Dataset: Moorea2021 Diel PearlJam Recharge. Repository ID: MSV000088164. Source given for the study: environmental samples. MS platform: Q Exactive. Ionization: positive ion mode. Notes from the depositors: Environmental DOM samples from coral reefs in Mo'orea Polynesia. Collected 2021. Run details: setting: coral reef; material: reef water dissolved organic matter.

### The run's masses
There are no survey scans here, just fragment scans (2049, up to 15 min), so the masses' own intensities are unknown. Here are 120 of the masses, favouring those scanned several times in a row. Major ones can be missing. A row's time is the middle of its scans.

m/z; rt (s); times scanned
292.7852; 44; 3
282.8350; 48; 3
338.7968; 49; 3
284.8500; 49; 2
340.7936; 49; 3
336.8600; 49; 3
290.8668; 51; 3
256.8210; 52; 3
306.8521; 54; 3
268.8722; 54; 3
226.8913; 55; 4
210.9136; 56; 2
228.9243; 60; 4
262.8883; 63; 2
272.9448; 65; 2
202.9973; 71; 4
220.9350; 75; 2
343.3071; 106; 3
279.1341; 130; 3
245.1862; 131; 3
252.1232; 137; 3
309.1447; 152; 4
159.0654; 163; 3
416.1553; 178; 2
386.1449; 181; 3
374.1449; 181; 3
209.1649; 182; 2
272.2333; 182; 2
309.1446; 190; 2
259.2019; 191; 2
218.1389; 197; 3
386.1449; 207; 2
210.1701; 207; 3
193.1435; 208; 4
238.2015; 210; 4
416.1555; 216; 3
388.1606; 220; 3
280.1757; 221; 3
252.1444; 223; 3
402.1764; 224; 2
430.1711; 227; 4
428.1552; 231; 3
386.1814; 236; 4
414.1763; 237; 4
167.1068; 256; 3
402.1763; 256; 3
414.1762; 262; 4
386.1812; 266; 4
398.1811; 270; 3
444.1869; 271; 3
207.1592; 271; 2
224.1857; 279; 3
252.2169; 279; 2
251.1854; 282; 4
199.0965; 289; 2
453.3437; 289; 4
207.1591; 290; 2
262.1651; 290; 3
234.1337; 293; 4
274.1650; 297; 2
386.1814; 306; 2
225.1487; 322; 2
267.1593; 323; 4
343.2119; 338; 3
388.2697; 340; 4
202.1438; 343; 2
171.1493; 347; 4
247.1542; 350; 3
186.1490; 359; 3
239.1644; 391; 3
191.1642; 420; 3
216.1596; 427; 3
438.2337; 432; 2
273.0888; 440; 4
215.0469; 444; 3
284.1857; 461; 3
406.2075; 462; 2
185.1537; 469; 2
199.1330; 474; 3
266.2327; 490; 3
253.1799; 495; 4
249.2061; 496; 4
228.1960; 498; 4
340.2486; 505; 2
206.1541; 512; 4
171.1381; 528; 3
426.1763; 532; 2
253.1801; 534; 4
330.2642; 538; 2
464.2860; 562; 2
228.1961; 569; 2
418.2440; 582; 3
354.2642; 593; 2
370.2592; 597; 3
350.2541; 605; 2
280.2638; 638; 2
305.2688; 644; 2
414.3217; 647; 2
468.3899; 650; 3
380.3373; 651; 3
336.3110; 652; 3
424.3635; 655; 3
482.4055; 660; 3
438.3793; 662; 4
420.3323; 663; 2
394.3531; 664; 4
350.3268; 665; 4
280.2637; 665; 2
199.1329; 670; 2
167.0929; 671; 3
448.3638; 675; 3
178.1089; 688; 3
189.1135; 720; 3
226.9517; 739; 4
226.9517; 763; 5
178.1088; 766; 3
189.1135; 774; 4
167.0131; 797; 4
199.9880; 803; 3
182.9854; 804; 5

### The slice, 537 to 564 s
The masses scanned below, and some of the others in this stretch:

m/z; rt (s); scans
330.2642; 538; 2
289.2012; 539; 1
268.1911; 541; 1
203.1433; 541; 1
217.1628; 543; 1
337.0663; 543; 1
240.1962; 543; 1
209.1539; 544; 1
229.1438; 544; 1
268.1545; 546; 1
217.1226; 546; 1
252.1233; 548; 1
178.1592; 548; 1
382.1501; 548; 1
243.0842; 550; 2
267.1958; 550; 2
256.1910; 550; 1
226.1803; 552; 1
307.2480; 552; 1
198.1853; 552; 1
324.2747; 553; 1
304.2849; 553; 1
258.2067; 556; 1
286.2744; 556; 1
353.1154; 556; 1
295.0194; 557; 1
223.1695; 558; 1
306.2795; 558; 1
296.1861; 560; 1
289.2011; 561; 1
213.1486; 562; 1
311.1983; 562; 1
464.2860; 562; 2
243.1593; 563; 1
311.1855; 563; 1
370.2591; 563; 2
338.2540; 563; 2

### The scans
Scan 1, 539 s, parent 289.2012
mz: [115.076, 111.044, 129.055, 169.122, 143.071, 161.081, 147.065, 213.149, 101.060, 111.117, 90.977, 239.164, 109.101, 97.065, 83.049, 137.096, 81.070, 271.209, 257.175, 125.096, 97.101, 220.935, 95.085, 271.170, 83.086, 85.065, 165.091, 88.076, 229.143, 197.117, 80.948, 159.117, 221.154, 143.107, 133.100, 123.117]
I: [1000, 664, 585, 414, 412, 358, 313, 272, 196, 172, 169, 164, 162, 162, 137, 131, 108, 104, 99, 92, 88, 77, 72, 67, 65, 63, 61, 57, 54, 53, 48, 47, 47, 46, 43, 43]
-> Tentatively 9-(6-hydroxyhexoxy)-9-oxononanoic acid, O=C(O)CCCCCCCC(=O)OCCCCCCO or a related isomer (C15H28O5, [M+H]+). Estimated probability 0.51.
Peak formulas, by exact mass: 81.070 = C6H9+; 83.049 = C5H7O+; 83.086 = C6H11+; 85.065 = C5H9O+; 95.085 = C7H11+; 97.065 = C6H9O+; 97.101 = C7H13+; 101.060 = C5H9O2+; 109.101 = C8H13+; 111.044 = C6H7O2+; 111.117 = C8H15+; 115.076 = C6H11O2+; 123.117 = C9H15+; 125.096 = C8H13O+; 129.055 = C6H9O3+; 133.100 = C10H13+; 137.096 = C9H13O+; 143.071 = C7H11O3+; 143.107 = C8H15O2+; 147.065 = C6H11O4+; 159.117 = C12H15+; 161.081 = C7H13O4+; 169.122 = C10H17O2+; 213.149 = C12H21O3+ (loss of C3H8O2); 221.154 = C14H21O2+; 229.143 = C12H21O4+ (loss of C3H8O); 239.164 = C14H23O3+; 257.175 = C14H25O4+ (loss of CH4O)

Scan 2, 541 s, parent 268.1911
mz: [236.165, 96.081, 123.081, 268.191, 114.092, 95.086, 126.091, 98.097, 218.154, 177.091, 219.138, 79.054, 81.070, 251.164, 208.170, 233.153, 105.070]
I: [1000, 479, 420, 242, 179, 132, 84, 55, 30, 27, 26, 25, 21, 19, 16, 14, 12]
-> Ion formula C15H26NO3+; adduct and structure open. Estimated probability 1.00.
Peak formulas, by exact mass: 95.086 = C7H11+; 96.081 = C6H10N+; 98.097 = C6H12N+; 114.092 = C6H12NO+; 123.081 = C8H11O+; 126.091 = C7H12NO+; 236.165 = C14H22NO2+ (loss of CH4O); 268.191 = C15H26NO3+ precursor

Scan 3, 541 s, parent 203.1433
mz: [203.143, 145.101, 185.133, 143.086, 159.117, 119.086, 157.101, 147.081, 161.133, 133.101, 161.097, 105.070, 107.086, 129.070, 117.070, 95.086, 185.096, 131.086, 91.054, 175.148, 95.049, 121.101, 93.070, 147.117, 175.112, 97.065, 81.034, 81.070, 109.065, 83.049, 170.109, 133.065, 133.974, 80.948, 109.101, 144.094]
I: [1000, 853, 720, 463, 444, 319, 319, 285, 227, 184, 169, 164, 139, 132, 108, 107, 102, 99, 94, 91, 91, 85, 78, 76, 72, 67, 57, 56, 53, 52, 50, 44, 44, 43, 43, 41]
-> Ion formula C14H19O+; adduct and structure open. Estimated probability 1.00.
Peak formulas, by exact mass: 81.034 = C5H5O+; 81.070 = C6H9+; 83.049 = C5H7O+; 91.054 = C7H7+; 93.070 = C7H9+; 95.049 = C6H7O+; 95.086 = C7H11+; 97.065 = C6H9O+; 105.070 = C8H9+ (loss of C6H10O); 107.086 = C8H11+ (loss of C6H8O); 109.065 = C7H9O+ (loss of C7H10); 109.101 = C8H13+ (loss of C6H6O); 117.070 = C9H9+ (loss of C5H10O); 119.086 = C9H11+ (loss of C5H8O); 121.101 = C9H13+ (loss of C5H6O); 129.070 = C10H9+ (loss of C4H10O); 131.086 = C10H11+ (loss of C4H8O); 133.065 = C9H9O+ (loss of C5H10); 133.101 = C10H13+ (loss of C4H6O); 143.086 = C11H11+ (loss of C3H8O); 145.101 = C11H13+ (loss of C3H6O); 147.081 = C10H11O+ (loss of C4H8); 147.117 = C11H15+ (loss of C3H4O); 157.101 = C12H13+ (loss of C2H6O); 159.117 = C12H15+ (loss of C2H4O); 161.097 = C11H13O+ (loss of C3H6); 161.133 = C12H17+ (loss of C2H2O); 175.112 = C12H15O+ (loss of C2H4); 175.148 = C13H19+ (loss of CO); 185.133 = C14H17+ (loss of H2O); 203.143 = C14H19O+ precursor

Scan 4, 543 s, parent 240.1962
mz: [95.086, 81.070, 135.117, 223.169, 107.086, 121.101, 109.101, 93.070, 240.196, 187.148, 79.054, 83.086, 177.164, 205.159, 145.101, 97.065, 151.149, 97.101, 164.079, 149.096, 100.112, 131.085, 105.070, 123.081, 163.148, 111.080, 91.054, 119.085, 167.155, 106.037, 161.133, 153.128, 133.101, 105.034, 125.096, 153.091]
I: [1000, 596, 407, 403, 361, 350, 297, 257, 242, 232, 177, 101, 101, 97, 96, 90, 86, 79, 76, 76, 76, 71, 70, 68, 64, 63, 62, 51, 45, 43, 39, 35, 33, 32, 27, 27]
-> Ion formula C14H26NO2+; adduct and structure open. Estimated probability 0.99.
Peak formulas, by exact mass: 79.054 = C6H7+; 81.070 = C6H9+; 83.086 = C6H11+; 91.054 = C7H7+; 93.070 = C7H9+; 95.086 = C7H11+; 97.065 = C6H9O+; 97.101 = C7H13+; 105.070 = C8H9+; 107.086 = C8H11+; 109.101 = C8H13+; 111.080 = C7H11O+; 119.085 = C9H11+; 121.101 = C9H13+; 123.081 = C8H11O+; 131.085 = C10H11+; 135.117 = C10H15+; 145.101 = C11H13+; 151.149 = C11H19+ (loss of C3H7NO2); 163.148 = C12H19+ (loss of C2H7NO2); 177.164 = C13H21+ (loss of CH5NO2); 187.148 = C14H19+ (loss of 2 H2O + NH3); 205.159 = C14H21O+ (loss of H2O + NH3); 223.169 = C14H23O2+ (loss of NH3); 240.196 = C14H26NO2+ precursor

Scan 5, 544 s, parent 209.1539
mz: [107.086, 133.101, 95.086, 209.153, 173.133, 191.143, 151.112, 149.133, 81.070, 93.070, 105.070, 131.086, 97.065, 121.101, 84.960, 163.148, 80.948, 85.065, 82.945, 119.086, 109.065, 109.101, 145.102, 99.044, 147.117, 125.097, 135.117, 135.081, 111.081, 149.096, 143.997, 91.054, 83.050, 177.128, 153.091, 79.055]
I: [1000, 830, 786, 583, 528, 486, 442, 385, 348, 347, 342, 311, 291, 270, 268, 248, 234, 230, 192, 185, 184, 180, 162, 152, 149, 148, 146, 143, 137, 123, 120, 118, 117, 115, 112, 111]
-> Ion formula C13H21O2+; adduct and structure open. Estimated probability 1.00.
Peak formulas, by exact mass: 79.055 = C6H7+; 81.070 = C6H9+; 83.050 = C5H7O+; 85.065 = C5H9O+; 91.054 = C7H7+; 93.070 = C7H9+; 95.086 = C7H11+; 97.065 = C6H9O+; 99.044 = C5H7O2+; 105.070 = C8H9+; 107.086 = C8H11+; 109.065 = C7H9O+; 109.101 = C8H13+; 111.081 = C7H11O+ (loss of C6H10O); 119.086 = C9H11+ (loss of C4H10O2); 121.101 = C9H13+ (loss of C4H8O2); 125.097 = C8H13O+ (loss of C5H8O); 131.086 = C10H11+; 133.101 = C10H13+ (loss of C3H8O2); 135.081 = C9H11O+ (loss of C4H10O); 135.117 = C10H15+ (loss of C3H6O2); 145.102 = C11H13+; 147.117 = C11H15+ (loss of C2H6O2); 149.096 = C10H13O+ (loss of C3H8O); 149.133 = C11H17+ (loss of C2H4O2); 151.112 = C10H15O+ (loss of C3H6O); 153.091 = C9H13O2+ (loss of C4H8); 163.148 = C12H19+ (loss of CH2O2); 173.133 = C13H17+ (loss of 2 H2O); 177.128 = C12H17O+ (loss of CH4O); 191.143 = C13H19O+ (loss of H2O); 209.153 = C13H21O2+ precursor

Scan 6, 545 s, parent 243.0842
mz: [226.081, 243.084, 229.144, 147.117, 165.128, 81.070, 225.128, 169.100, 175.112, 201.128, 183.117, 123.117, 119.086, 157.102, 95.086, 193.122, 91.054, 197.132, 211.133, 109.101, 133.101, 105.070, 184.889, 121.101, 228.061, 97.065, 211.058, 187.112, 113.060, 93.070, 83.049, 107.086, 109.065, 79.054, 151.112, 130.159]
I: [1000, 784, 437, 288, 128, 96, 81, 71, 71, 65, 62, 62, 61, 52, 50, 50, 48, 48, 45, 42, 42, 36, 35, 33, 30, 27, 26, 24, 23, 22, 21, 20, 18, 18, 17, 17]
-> C15H15OS+; most likely C15H14OS as [M+H]+. No structure assigned. A better scan would help confirm this. Estimated probability 0.82.
Chance of each structure for C15H14OS [M+H]+: 9,9-dimethylthioxanthene 10-oxide, CC1(C)c2ccccc2S(=O)c2ccccc21, p=8%; 2,7-dimethyl-9H-thioxanthene 10-oxide, Cc1ccc2c(c1)Cc1cc(C)ccc1S2=O, p=6%; 2-ethyl-8-methyldibenzothiophene 5-oxide, CCc1ccc2c(c1)-c1cc(C)ccc1S2=O, p=3%; 1,2-dimethyl-9H-thioxanthene 10-oxide, Cc1ccc2c(c1C)Cc1ccccc1S2=O, p=3%; none of these, p=80%
Peak formulas, by exact mass: 81.070 = C6H9+; 91.054 = C7H7+; 95.086 = C7H11+; 119.086 = C9H11+; 157.102 = C12H13+ (loss of C3H2OS); 169.100 = C13H13+ (loss of C2H2OS); 183.117 = C14H15+ (loss of COS); 226.081 = C15H14S+•; 243.084 = C15H15OS+ precursor

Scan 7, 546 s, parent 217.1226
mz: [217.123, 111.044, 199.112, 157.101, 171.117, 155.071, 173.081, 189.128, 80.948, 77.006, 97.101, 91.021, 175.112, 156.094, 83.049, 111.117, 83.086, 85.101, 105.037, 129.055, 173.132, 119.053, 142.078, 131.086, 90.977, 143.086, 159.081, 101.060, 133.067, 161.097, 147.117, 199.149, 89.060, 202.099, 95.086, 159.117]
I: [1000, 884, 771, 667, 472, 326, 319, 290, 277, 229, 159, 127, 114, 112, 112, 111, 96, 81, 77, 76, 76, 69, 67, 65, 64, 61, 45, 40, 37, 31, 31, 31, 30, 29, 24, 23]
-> Ion formula C14H17O2+; adduct and structure open. Estimated probability 0.99.
Peak formulas, by exact mass: 83.049 = C5H7O+; 83.086 = C6H11+; 85.101 = C6H13+; 97.101 = C7H13+; 101.060 = C5H9O2+; 111.044 = C6H7O2+; 131.086 = C10H11+ (loss of C4H6O2); 143.086 = C11H11+ (loss of C3H6O2); 156.094 = C12H12+•; 157.101 = C12H13+ (loss of C2H4O2); 159.081 = C11H11O+ (loss of C3H6O); 171.117 = C13H15+ (loss of CH2O2); 173.132 = C13H17+ (loss of CO2); 175.112 = C12H15O+ (loss of C2H2O); 189.128 = C13H17O+ (loss of CO); 199.112 = C14H15O+ (loss of H2O); 217.123 = C14H17O2+ precursor

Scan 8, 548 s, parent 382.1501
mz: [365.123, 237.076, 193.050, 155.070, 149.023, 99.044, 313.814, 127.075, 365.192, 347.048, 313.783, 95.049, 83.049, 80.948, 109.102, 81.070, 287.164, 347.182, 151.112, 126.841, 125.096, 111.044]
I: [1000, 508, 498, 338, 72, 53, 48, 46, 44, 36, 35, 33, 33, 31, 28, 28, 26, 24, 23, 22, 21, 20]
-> C18H24NO8+; most likely C18H20O8 as [M+NH4]+. No structure assigned. Estimated probability 0.93.
Chance of each structure for C18H20O8 [M+NH4]+: O=C1CCCCC(=O)OCCOC(=O)c2cccc(c2)C(=O)OCCO1, p=15%; O=C1CCCCC(=O)OCCOC(=O)c2ccccc2C(=O)OCCO1 (in silico), p=5%; O=C1CCCCC(=O)OCCOC(=O)c2ccc(cc2)C(=O)OCCO1 (in silico), p=3%; none of these, p=77%
Peak formulas, by exact mass: 99.044 = C5H7O2+; 127.075 = C7H11O2+; 149.023 = C8H5O3+; 155.070 = C8H11O3+; 193.050 = C10H9O4+; 237.076 = C12H13O5+; 365.123 = C18H21O8+ (loss of NH3)

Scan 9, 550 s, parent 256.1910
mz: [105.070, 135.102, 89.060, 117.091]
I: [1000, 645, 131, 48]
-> C14H26NO3+; most likely C14H22O3 as [M+NH4]+. No structure assigned. Estimated probability 0.93.
Chance of each structure for C14H22O3 [M+NH4]+: CCOCCOCCOC(C)c1ccccc1 (in silico), p=15%; none of these, p=85%
Peak formulas, by exact mass: 105.070 = C8H9+; 117.091 = C6H13O2+; 135.102 = C6H15O3+

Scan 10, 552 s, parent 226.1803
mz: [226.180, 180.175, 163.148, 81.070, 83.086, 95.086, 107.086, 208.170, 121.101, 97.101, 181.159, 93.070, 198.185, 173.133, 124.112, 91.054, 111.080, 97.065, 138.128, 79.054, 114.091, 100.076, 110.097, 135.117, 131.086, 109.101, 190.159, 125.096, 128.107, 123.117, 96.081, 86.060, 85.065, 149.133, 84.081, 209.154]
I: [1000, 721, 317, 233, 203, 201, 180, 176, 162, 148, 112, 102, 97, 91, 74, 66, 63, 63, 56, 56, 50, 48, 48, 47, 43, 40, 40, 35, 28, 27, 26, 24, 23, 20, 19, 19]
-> Level 3: related to the [M+H-H2O]+ ion of Brassylic acid, O=C(O)CCCCCCCCCCCC(=O)O, with +HN -O (-0.9840 Da). Ion formula C13H24NO2+. Suggests O replaced by NH (such as acid to amide). Treat the relationship as a lead only.
Peak formulas, by exact mass: 79.054 = C6H7+; 81.070 = C6H9+; 83.086 = C6H11+; 84.081 = C5H10N+; 85.065 = C5H9O+; 91.054 = C7H7+; 93.070 = C7H9+; 95.086 = C7H11+; 96.081 = C6H10N+; 97.065 = C6H9O+; 97.101 = C7H13+; 100.076 = C5H10NO+; 107.086 = C8H11+; 109.101 = C8H13+; 110.097 = C7H12N+; 111.080 = C7H11O+; 114.091 = C6H12NO+; 121.101 = C9H13+; 123.117 = C9H15+; 124.112 = C8H14N+; 125.096 = C8H13O+; 128.107 = C7H14NO+ (loss of C6H10O); 131.086 = C10H11+; 135.117 = C10H15+ (loss of C3H9NO2); 138.128 = C9H16N+ (loss of C4H8O2); 149.133 = C11H17+ (loss of C2H7NO2); 163.148 = C12H19+ (loss of CH5NO2); 173.133 = C13H17+ (loss of 2 H2O + NH3); 180.175 = C12H22N+ (loss of CH2O2); 181.159 = C12H21O+ (loss of CH3NO); 190.159 = C13H20N+ (loss of 2 H2O); 208.170 = C13H22NO+ (loss of H2O); 209.154 = C13H21O2+ (loss of NH3); 226.180 = C13H24NO2+ precursor

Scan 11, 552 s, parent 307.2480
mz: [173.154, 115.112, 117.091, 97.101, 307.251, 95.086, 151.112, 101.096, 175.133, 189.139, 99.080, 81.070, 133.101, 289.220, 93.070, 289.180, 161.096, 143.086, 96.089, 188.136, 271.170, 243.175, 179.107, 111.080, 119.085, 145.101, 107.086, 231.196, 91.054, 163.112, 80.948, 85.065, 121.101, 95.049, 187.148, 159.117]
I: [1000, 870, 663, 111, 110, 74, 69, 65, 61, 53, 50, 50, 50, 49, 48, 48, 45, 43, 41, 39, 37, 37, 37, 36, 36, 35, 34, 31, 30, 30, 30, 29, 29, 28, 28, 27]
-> C16H35O5+; most likely C16H34O5 as [M+H]+. No structure assigned. Estimated probability 0.98. Likely class: Organooxygen compounds.
Peak formulas, by exact mass: 81.070 = C6H9+; 93.070 = C7H9+; 95.086 = C7H11+; 97.101 = C7H13+; 99.080 = C6H11O+; 101.096 = C6H13O+; 115.112 = C7H15O+; 117.091 = C6H13O2+; 133.101 = C10H13+; 151.112 = C10H15O+; 173.154 = C10H21O2+; 175.133 = C9H19O3+; 307.251 = C16H35O5+ precursor

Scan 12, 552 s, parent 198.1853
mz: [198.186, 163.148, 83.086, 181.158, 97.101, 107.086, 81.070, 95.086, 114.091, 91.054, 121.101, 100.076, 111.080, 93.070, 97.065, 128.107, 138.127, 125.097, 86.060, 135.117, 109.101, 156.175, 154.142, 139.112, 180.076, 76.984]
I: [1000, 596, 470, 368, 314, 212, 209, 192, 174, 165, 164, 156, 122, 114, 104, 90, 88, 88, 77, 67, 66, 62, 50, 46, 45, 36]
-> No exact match. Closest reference: 3-hydroxylauric acid, CCCCCCCCCC(O)CC(=O)O ([M+H-H2O]+ 199.1693), shifted by -0.9840 (+HN -O). That gives C12H24NO+. Suggests O replaced by NH (such as acid to amide). Treat the relationship as a lead only.
Peak formulas, by exact mass: 81.070 = C6H9+; 83.086 = C6H11+; 86.060 = C4H8NO+; 93.070 = C7H9+; 95.086 = C7H11+; 97.065 = C6H9O+; 97.101 = C7H13+; 100.076 = C5H10NO+ (loss of C7H14); 107.086 = C8H11+; 109.101 = C8H13+ (loss of C4H11NO); 111.080 = C7H11O+ (loss of C5H13N); 114.091 = C6H12NO+ (loss of C6H12); 121.101 = C9H13+; 125.097 = C8H13O+ (loss of C4H11N); 128.107 = C7H14NO+ (loss of C5H10); 135.117 = C10H15+; 138.127 = C9H16N+ (loss of C3H8O); 139.112 = C9H15O+ (loss of C3H9N); 163.148 = C12H19+ (loss of H2O + NH3); 181.158 = C12H21O+ (loss of NH3); 198.186 = C12H24NO+ precursor

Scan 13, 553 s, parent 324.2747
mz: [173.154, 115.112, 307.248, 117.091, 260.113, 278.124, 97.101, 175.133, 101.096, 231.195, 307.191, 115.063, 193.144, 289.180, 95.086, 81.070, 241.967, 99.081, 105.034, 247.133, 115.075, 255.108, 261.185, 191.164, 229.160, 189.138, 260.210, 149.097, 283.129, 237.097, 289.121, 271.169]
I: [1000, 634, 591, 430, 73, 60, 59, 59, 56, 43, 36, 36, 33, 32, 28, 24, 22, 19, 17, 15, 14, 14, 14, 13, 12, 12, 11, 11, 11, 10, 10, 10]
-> Elutes with scan 11, and together they fit one molecule, C16H34O5, as [M+H]+ there and [M+NH4]+ here. So this ion is probably C16H38NO5+.
Chance of each structure for C16H34O5 [M+NH4]+: CCCCOCC(C)OCC(C)OCC(C)OCC(C)O, p=45%; 3-[3-[3-(3-butoxypropoxy)propoxy]propoxy]propan-1-ol, CCCCOCCCOCCCOCCCOCCCO, p=16%; 2-[2-[2-(2-butoxypropoxy)propoxy]propoxy]propan-1-ol, CCCCOC(C)COC(C)COC(C)COC(C)CO, p=4%; none of these, p=35%
Peak formulas, by exact mass: 97.101 = C7H13+; 101.096 = C6H13O+; 115.112 = C7H15O+; 117.091 = C6H13O2+; 173.154 = C10H21O2+; 175.133 = C9H19O3+; 231.195 = C13H27O3+; 307.248 = C16H35O5+ (loss of NH3)

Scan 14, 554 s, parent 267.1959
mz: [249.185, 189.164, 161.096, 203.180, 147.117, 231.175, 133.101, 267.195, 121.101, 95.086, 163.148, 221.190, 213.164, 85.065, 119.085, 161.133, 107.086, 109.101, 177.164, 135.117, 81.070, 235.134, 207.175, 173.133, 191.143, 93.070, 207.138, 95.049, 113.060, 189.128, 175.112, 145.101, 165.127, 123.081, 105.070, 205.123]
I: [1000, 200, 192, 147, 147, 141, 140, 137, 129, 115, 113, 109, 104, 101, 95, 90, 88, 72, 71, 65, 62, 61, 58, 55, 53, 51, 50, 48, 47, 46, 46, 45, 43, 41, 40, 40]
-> C16H27O3+; most likely C16H26O3 as [M+H]+. No structure assigned. Estimated probability 0.94.
Peak formulas, by exact mass: 81.070 = C6H9+; 85.065 = C5H9O+; 93.070 = C7H9+; 95.049 = C6H7O+; 95.086 = C7H11+; 105.070 = C8H9+; 107.086 = C8H11+; 109.101 = C8H13+; 113.060 = C6H9O2+; 119.085 = C9H11+; 121.101 = C9H13+; 123.081 = C8H11O+; 133.101 = C10H13+; 135.117 = C10H15+; 145.101 = C11H13+; 147.117 = C11H15+; 161.133 = C12H17+; 163.148 = C12H19+; 165.127 = C11H17O+; 173.133 = C13H17+; 177.164 = C13H21+ (loss of C3H6O3); 189.128 = C13H17O+; 189.164 = C14H21+ (loss of C2H6O3); 191.143 = C13H19O+ (loss of C3H8O2); 203.180 = C15H23+ (loss of CH2O2 + H2O); 207.138 = C13H19O2+ (loss of C3H8O); 207.175 = C14H23O+ (loss of C2H4O2); 213.164 = C16H21+ (loss of 3 H2O); 221.190 = C15H25O+ (loss of CH2O2); 231.175 = C16H23O+ (loss of 2 H2O); 249.185 = C16H25O2+ (loss of H2O); 267.195 = C16H27O3+ precursor

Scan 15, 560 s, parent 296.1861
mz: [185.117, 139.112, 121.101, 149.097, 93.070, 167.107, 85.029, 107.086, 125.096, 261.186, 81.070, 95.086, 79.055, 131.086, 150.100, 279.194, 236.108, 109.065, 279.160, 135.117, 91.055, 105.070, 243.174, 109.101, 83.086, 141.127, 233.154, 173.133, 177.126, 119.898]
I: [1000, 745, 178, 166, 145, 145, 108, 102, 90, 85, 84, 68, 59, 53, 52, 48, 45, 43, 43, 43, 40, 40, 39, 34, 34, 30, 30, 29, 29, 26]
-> Ion formula C16H26NO4+; adduct and structure open. Estimated probability 1.00.
Peak formulas, by exact mass: 79.055 = C6H7+; 81.070 = C6H9+; 85.029 = C4H5O2+; 91.055 = C7H7+; 93.070 = C7H9+; 95.086 = C7H11+; 105.070 = C8H9+; 107.086 = C8H11+; 109.065 = C7H9O+; 121.101 = C9H13+; 125.096 = C8H13O+; 131.086 = C10H11+; 135.117 = C10H15+; 139.112 = C9H15O+; 149.097 = C10H13O+; 167.107 = C10H15O2+; 185.117 = C10H17O3+; 279.160 = C16H23O4+ (loss of NH3)

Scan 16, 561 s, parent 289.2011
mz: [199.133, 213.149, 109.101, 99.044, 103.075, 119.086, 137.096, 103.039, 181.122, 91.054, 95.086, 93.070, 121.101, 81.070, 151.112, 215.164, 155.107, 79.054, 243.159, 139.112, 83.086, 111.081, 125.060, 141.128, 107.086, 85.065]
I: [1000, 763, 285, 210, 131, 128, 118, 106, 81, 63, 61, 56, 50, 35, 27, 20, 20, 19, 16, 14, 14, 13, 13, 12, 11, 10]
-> C15H29O5+; most likely C15H28O5 as [M+H]+. No structure assigned. Estimated probability 0.94.
Peak formulas, by exact mass: 91.054 = C7H7+; 93.070 = C7H9+; 95.086 = C7H11+; 99.044 = C5H7O2+; 103.039 = C4H7O3+; 103.075 = C5H11O2+; 109.101 = C8H13+; 119.086 = C9H11+; 121.101 = C9H13+; 137.096 = C9H13O+; 199.133 = C11H19O3+ (loss of C4H10O2); 213.149 = C12H21O3+ (loss of C3H8O2)

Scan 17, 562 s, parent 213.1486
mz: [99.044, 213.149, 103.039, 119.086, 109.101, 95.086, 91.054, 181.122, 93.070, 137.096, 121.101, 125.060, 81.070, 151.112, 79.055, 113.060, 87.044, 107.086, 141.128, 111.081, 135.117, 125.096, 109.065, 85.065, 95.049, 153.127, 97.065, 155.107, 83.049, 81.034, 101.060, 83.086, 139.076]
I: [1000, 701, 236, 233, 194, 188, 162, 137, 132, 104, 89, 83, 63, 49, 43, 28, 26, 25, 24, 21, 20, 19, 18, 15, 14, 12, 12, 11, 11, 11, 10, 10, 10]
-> Ion formula C12H21O3+; adduct and structure open. Estimated probability 1.00.
Peak formulas, by exact mass: 79.055 = C6H7+; 81.070 = C6H9+; 91.054 = C7H7+; 93.070 = C7H9+; 95.086 = C7H11+; 99.044 = C5H7O2+; 103.039 = C4H7O3+; 109.101 = C8H13+; 119.086 = C9H11+; 121.101 = C9H13+ (loss of C3H8O3); 125.060 = C7H9O2+ (loss of C5H12O); 137.096 = C9H13O+ (loss of C3H8O2); 151.112 = C10H15O+ (loss of C2H6O2); 181.122 = C11H17O2+ (loss of CH4O); 213.149 = C12H21O3+ precursor

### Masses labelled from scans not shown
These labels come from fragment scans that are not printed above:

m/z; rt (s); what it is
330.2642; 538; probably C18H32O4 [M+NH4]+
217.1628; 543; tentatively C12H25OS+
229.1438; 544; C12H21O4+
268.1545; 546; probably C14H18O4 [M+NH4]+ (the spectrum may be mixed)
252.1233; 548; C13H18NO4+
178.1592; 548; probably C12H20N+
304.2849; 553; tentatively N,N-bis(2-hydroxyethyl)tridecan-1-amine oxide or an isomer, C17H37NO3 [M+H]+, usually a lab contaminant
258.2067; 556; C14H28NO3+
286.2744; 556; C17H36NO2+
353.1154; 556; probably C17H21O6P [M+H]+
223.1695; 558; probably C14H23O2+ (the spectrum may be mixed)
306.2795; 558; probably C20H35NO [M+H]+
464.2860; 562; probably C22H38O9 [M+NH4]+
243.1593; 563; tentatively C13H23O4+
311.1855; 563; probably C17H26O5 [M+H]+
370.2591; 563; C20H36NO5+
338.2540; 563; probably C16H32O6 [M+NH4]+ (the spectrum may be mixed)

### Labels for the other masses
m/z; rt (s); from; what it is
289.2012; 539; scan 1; tentatively 9-(6-hydroxyhexoxy)-9-oxononanoic acid or an isomer, C15H28O5 [M+H]+
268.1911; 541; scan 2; C15H26NO3+
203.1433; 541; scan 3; C14H19O+
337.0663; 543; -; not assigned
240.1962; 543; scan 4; C14H26NO2+
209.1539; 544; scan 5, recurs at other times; C13H21O2+ (perhaps background, or a peak's tail)
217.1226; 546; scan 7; C14H17O2+
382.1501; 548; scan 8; probably C18H20O8 [M+NH4]+
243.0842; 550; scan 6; probably C15H14OS [M+H]+
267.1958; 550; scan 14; probably C16H26O3 [M+H]+
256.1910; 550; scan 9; probably C14H22O3 [M+NH4]+
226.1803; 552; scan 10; C13H24NO2+
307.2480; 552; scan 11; probably C16H34O5 [M+H]+
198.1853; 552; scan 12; C12H24NO+
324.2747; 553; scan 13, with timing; probably [M+NH4]+ of the molecule that gives 307.2480 (C16H34O5)
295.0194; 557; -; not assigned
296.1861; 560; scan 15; C16H26NO4+
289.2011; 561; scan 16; probably C15H28O5 [M+H]+
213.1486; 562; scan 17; C12H21O3+
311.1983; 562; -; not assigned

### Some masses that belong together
- At 552 s, 2 masses probably come from one molecule, C16H34O5: 307.2480 [M+H]+ and 324.2747 [M+NH4]+.